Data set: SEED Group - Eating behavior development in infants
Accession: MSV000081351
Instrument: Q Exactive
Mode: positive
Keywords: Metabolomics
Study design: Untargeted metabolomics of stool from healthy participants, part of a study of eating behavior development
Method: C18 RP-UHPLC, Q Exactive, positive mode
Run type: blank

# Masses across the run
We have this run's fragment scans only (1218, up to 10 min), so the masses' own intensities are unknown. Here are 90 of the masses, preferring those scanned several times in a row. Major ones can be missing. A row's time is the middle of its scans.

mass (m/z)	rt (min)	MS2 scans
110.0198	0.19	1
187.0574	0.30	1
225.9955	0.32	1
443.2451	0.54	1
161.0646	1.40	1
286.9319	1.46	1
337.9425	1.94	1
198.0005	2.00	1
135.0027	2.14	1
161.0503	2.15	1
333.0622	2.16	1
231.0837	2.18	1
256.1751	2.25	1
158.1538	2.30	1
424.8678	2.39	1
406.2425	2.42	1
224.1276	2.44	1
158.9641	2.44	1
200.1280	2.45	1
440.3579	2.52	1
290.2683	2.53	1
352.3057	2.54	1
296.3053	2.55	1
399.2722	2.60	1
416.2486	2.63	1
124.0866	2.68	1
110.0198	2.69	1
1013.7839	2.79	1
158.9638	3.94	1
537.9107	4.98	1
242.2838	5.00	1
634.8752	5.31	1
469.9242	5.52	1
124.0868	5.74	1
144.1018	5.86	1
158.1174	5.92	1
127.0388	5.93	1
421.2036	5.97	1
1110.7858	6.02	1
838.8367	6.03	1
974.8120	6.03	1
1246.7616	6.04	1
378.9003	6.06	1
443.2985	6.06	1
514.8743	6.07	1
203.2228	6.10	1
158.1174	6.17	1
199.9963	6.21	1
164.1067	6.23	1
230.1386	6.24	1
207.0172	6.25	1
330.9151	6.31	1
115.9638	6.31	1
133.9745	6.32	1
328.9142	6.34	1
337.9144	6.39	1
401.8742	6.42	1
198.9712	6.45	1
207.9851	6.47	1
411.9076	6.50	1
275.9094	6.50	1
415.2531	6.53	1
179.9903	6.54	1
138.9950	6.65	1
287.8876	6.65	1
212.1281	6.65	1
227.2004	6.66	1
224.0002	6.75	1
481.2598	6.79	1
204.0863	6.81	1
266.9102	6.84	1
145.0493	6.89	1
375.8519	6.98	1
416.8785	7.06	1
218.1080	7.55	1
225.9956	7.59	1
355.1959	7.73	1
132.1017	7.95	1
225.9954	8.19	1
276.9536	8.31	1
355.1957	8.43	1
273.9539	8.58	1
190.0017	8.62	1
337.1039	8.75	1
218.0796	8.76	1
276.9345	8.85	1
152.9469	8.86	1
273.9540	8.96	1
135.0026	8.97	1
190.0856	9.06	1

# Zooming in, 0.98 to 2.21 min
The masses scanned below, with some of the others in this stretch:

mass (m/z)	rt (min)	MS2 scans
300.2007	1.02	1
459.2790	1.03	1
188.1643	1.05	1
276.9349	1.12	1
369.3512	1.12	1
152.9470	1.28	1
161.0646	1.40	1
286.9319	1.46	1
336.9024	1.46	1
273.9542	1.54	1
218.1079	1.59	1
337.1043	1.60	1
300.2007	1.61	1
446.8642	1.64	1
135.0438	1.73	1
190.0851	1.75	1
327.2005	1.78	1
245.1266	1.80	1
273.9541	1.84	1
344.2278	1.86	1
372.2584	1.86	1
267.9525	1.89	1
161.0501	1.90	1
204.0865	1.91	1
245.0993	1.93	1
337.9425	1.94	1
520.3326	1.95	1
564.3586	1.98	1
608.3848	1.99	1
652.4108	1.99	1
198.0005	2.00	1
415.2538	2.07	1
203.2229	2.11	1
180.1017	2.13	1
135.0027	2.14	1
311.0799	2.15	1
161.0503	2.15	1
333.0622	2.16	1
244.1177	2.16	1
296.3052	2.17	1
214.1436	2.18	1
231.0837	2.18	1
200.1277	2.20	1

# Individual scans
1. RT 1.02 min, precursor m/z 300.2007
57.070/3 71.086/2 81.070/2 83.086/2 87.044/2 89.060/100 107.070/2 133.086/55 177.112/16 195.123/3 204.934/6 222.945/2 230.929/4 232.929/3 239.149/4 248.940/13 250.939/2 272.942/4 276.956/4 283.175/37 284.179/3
Hexaethylene glycol, OCCOCCOCCOCCOCCOCCO; C12H26O7, [M+NH4]+. No standard was run. Class: Organooxygen compounds.
Fragment ions:
- 89.060 C4H9O2+
- 133.086 C6H13O3+
- 283.175 C12H27O7+ (loss of NH3)
Candidates for C12H26O7 [M+NH4]+, with the chance of each:
- Hexaethylene glycol, OCCOCCOCCOCCOCCOCCO, p=92%
- something else, p=8%

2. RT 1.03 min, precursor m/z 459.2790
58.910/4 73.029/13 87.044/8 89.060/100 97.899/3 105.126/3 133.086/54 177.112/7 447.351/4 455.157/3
decaethylene glycol, OCCOCCOCCOCCOCCOCCOCCOCCOCCOCCO; C20H42O11, [M+H]+. No standard was run.
Fragment ions:
- 73.029 C3H5O2+
- 87.044 C4H7O2+
- 89.060 C4H9O2+
- 133.086 C6H13O3+
- 177.112 C8H17O4+
Candidates for C20H42O11 [M+H]+, with the chance of each:
- decaethylene glycol, OCCOCCOCCOCCOCCOCCOCCOCCOCCOCCO, p=92%
- something else, p=8%

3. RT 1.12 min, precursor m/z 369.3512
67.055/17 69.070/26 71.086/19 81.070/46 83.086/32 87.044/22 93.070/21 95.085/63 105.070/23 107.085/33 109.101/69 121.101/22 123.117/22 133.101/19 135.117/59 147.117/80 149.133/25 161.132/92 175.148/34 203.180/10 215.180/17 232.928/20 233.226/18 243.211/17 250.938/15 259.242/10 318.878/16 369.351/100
The ion is C27H45+.
Fragment ions:
- 67.055 C5H7+
- 69.070 C5H9+
- 71.086 C5H11+
- 81.070 C6H9+
- 83.086 C6H11+
- 93.070 C7H9+
- 95.085 C7H11+
- 105.070 C8H9+
- 107.085 C8H11+
- 109.101 C8H13+
- 121.101 C9H13+
- 123.117 C9H15+
- 133.101 C10H13+
- 135.117 C10H15+
- 147.117 C11H15+
- 149.133 C11H17+
- 161.132 C12H17+
- 175.148 C13H19+
- 203.180 C15H23+
- 215.180 C16H23+
- 233.226 C17H29+
- 243.211 C18H27+
- 259.242 C19H31+
- 369.351 precursor

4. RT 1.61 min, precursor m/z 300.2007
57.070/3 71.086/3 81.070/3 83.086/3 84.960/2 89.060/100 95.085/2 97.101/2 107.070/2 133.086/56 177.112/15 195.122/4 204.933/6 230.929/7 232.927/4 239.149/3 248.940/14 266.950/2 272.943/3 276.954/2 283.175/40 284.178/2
Hexaethylene glycol, OCCOCCOCCOCCOCCOCCO; C12H26O7, [M+NH4]+. No standard was run. Class: Organooxygen compounds.
Fragment ions:
- 89.060 C4H9O2+
- 133.086 C6H13O3+
- 283.175 C12H27O7+ (loss of NH3)
Candidates for C12H26O7 [M+NH4]+, with the chance of each:
- Hexaethylene glycol, OCCOCCOCCOCCOCCOCCO, p=91%
- something else, p=9%

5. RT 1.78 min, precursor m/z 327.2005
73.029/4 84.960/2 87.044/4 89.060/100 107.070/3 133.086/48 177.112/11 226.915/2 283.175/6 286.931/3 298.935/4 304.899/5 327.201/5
heptaethylene glycol, OCCOCCOCCOCCOCCOCCOCCO; C14H30O8, [M+H]+. No standard was run. Class: Organooxygen compounds.
Fragment ions:
- 89.060 C4H9O2+
- 133.086 C6H13O3+
- 177.112 C8H17O4+
- 283.175 C12H27O7+ (loss of C2H4O)
- 327.201 precursor
Candidates for C14H30O8 [M+H]+, with the chance of each:
- heptaethylene glycol, OCCOCCOCCOCCOCCOCCOCCO, p=98%
- something else, p=2%

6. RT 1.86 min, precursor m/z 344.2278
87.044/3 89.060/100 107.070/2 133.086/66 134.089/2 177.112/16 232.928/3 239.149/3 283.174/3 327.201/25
heptaethylene glycol, OCCOCCOCCOCCOCCOCCOCCO; C14H30O8, [M+NH4]+. No standard was run.
Fragment ions:
- 89.060 C4H9O2+
- 133.086 C6H13O3+
- 177.112 C8H17O4+
- 327.201 C14H31O8+ (loss of NH3)
Candidates for C14H30O8 [M+NH4]+, with the chance of each:
- heptaethylene glycol, OCCOCCOCCOCCOCCOCCOCCO, p=96%
- something else, p=4%

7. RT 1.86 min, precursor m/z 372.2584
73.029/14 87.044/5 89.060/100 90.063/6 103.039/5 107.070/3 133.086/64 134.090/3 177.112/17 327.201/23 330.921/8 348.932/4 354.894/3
Likely formula C16H34O8 ([M+NH4]+, ion C16H38NO8+).
Fragment ions:
- 73.029 C3H5O2+
- 87.044 C4H7O2+
- 89.060 C4H9O2+
- 103.039 C4H7O3+
- 133.086 C6H13O3+
- 177.112 C8H17O4+
- 327.201 C14H31O8+ (loss of C2H7N)

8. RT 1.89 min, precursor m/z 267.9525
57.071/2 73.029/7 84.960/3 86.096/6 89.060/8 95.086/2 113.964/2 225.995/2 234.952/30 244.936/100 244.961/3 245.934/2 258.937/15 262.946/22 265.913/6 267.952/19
Likely inorganic or metal-containing ion.

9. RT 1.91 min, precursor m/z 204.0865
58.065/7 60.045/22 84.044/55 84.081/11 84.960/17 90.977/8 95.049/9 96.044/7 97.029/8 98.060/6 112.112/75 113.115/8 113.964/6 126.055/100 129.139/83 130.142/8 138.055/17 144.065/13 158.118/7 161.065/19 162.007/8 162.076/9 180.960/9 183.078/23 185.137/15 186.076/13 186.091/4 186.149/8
The ion is C8H14NO5+.
Fragment ions:
- 58.065 C3H8N+
- 60.045 C2H6NO+
- 84.044 C4H6NO+
- 84.081 C5H10N+
- 95.049 C6H7O+
- 96.044 C5H6NO+
- 97.029 C5H5O2+
- 98.060 C5H8NO+
- 126.055 C6H8NO2+ (loss of C2H6O3)
- 138.055 C7H8NO2+
- 144.065 C6H10NO3+ (loss of C2H4O2)
- 162.076 C6H12NO4+ (loss of C2H2O)
- 186.076 C8H12NO4+ (loss of H2O)
Candidates for C8H15NO6 [M+H-H2O]+, with the chance of each:
- N-acetylglucosamine, CC(=O)NC1C(O)OC(CO)C(O)C1O, p=15%
- something else, p=85%

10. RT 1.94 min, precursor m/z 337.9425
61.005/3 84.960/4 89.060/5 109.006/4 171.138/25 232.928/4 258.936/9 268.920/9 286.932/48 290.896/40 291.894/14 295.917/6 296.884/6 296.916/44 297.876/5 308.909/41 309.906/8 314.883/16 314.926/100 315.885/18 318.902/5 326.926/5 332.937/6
Likely inorganic or metal-containing ion.

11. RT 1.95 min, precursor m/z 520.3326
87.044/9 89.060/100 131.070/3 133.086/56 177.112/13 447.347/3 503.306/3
[M+NH4]+, C22H46O12, OCCOCCOCCOCCOCCOCCOCCOCCOCCOCCOCCO, undecaethylene glycol [level 2].
Fragment ions:
- 87.044 C4H7O2+
- 89.060 C4H9O2+
- 131.070 C6H11O3+
- 133.086 C6H13O3+
- 177.112 C8H17O4+
- 503.306 C22H47O12+ (loss of NH3)

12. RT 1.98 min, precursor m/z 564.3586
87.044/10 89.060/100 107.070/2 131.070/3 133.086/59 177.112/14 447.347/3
Level 2: dodecaethylene glycol | C24H50O13 | [M+NH4]+ | C(O)COCCOCCOCCOCCOCCOCCOCCOCCOCCOCCOCCO.
Fragment ions:
- 87.044 C4H7O2+
- 89.060 C4H9O2+
- 131.070 C6H11O3+
- 133.086 C6H13O3+
- 177.112 C8H17O4+

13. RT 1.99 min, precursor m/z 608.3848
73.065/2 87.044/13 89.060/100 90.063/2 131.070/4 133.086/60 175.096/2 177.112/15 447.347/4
C26H54O14, [M+NH4]+: HO-PEG13-OH or an isomer (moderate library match). OCCOCCOCCOCCOCCOCCOCCOCCOCCOCCOCCOCCOCCO.
Fragment ions:
- 73.065 C4H9O+
- 87.044 C4H7O2+
- 89.060 C4H9O2+
- 133.086 C6H13O3+
- 177.112 C8H17O4+

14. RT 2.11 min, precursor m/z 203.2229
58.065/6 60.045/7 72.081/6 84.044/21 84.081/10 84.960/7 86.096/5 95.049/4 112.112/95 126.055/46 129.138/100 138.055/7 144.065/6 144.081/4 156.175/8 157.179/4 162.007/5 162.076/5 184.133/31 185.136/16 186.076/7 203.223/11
Likely Spermine, NCCCNCCCCNCCCN or a close isomer (C10H26N4, [M+H]+). Some main peaks are unassigned, so the spectrum may be mixed.

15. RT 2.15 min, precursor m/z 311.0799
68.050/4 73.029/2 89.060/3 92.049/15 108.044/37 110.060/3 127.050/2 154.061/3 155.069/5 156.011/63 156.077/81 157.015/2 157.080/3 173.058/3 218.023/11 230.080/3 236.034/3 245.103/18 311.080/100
C12H14N4O4S, seen as [M+H]+. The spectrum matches Sulfadimethoxine, COc1cc(NS(=O)(=O)c2ccc(N)cc2)nc(OC)n1 (MSI level 2). Could also be Sulfadoxine (COc1ncnc(NS(=O)(=O)c2ccc(N)cc2)c1OC).
Fragment ions:
- 92.049 C6H6N+
- 108.044 C6H6NO+
- 110.060 C6H8NO+
- 127.050 C5H7N2O2+
- 154.061 C6H8N3O2+
- 156.011 C6H6NO2S+
- 156.077 C6H10N3O2+
- 218.023 C6H8N3O4S+ (loss of C6H7N)
- 245.103 C12H13N4O2+ (loss of H2O2S)
- 311.080 precursor

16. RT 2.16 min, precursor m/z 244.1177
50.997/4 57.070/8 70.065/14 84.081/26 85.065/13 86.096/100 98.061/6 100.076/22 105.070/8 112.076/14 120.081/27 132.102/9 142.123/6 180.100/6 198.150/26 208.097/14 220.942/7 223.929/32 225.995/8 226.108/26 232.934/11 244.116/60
Mass differences fit H2O to 226.108, 2 H2O to 208.097, C5H8O4 to 112.076. Fragments with one fitting formula: 142.123 C8H16NO+, 132.102 C6H14NO2+, 120.081 C8H10N+, 112.076 C6H10NO+, 105.070 C8H9+, 100.076 C5H10NO+, 98.061 C5H8NO+, 86.096 C5H12N+, 85.065 C5H9O+, 84.081 C5H10N+, 70.065 C4H8N+, 57.070 C4H9+. Commonly read as 120.081 (phenylalanine immonium), 86.096 (leucine or isoleucine immonium), 84.081 (lysine or pipecolate immonium), though other structures fit. No formula scored well. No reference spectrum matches.

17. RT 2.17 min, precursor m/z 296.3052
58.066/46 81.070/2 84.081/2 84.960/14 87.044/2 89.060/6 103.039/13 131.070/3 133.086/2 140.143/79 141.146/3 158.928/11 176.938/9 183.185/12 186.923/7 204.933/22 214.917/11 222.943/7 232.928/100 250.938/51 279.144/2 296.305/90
Fragments with one fitting formula: 140.143 C9H18N+, 89.060 C4H9O2+, 58.066 C3H8N+. No formula scored well. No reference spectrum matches.

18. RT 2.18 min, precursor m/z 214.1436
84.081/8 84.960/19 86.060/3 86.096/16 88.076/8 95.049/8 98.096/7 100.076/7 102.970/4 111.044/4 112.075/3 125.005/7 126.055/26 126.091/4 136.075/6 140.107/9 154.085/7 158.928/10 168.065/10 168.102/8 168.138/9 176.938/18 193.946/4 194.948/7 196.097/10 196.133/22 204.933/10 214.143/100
The ion is C11H20NO3+.
Fragment ions:
- 84.081 C5H10N+
- 86.060 C4H8NO+
- 86.096 C5H12N+
- 88.076 C4H10NO+
- 95.049 C6H7O+
- 98.096 C6H12N+
- 100.076 C5H10NO+
- 111.044 C6H7O2+
- 112.075 C6H10NO+
- 126.055 C6H8NO2+ (loss of C5H12O)
- 126.091 C7H12NO+ (loss of C4H8O2)
- 136.075 C8H10NO+
- 140.107 C8H14NO+ (loss of C3H6O2)
- 154.085 C8H12NO2+ (loss of C3H8O)
- 168.102 C9H14NO2+ (loss of C2H6O)
- 168.138 C10H18NO+ (loss of CH2O2)
- 196.133 C11H18NO2+ (loss of H2O)
- 214.143 precursor

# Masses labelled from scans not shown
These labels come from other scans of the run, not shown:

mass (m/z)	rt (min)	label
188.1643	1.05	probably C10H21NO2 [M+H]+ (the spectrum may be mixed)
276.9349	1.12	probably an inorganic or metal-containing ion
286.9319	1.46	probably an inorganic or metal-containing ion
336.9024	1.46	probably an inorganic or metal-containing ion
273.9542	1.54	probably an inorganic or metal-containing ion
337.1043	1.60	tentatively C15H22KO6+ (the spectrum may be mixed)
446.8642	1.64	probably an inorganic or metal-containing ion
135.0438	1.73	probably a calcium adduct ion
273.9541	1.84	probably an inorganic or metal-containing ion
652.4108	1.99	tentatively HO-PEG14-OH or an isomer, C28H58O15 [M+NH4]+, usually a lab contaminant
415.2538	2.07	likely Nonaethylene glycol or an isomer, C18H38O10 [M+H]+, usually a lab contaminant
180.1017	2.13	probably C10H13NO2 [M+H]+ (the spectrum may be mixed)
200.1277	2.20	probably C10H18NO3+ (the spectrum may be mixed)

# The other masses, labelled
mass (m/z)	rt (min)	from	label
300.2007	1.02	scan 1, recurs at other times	Hexaethylene glycol, C12H26O7 [M+NH4]+, usually a lab contaminant (perhaps background, or a peak's tail)
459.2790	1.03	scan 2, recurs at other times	decaethylene glycol, C20H42O11 [M+H]+, usually a lab contaminant (perhaps background, or a peak's tail)
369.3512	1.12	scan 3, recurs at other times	C27H45+ (perhaps background, or a peak's tail)
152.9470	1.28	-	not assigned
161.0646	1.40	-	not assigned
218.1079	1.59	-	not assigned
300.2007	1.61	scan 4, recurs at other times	Hexaethylene glycol, C12H26O7 [M+NH4]+, usually a lab contaminant (perhaps background, or a peak's tail)
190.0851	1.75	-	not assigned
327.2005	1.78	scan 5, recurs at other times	heptaethylene glycol, C14H30O8 [M+H]+, usually a lab contaminant (perhaps background, or a peak's tail)
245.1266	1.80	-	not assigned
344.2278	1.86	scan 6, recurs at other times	heptaethylene glycol, C14H30O8 [M+NH4]+, usually a lab contaminant (perhaps background, or a peak's tail)
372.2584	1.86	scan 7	probably C16H34O8 [M+NH4]+
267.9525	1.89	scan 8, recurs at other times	probably an inorganic or metal-containing ion (perhaps background, or a peak's tail)
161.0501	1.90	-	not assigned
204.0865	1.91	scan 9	C8H14NO5+
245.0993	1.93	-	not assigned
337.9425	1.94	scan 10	probably an inorganic or metal-containing ion
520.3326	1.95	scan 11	putatively undecaethylene glycol, C22H46O12 [M+NH4]+, usually a lab contaminant
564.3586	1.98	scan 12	putatively dodecaethylene glycol, C24H50O13 [M+NH4]+, usually a lab contaminant
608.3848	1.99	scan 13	tentatively HO-PEG13-OH or an isomer, C26H54O14 [M+NH4]+, usually a lab contaminant
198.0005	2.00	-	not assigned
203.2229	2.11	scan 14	likely Spermine or an isomer, C10H26N4 [M+H]+ (the spectrum may be mixed)
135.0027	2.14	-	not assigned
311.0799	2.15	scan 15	putatively Sulfadimethoxine or an isomer, C12H14N4O4S [M+H]+, often an added standard
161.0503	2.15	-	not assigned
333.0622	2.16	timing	probably [M+Na]+ of the molecule that gives 311.0799 (putatively Sulfadimethoxine or an isomer), often an added standard
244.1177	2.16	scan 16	not assigned
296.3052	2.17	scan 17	not assigned
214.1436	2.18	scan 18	C11H20NO3+
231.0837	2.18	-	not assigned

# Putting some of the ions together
- At 2.15 min, 2 masses probably come from one molecule, putatively Sulfadimethoxine or an isomer (C12H14N4O4S), often an added standard: 311.0799 [M+H]+ and 333.0622 [M+Na]+.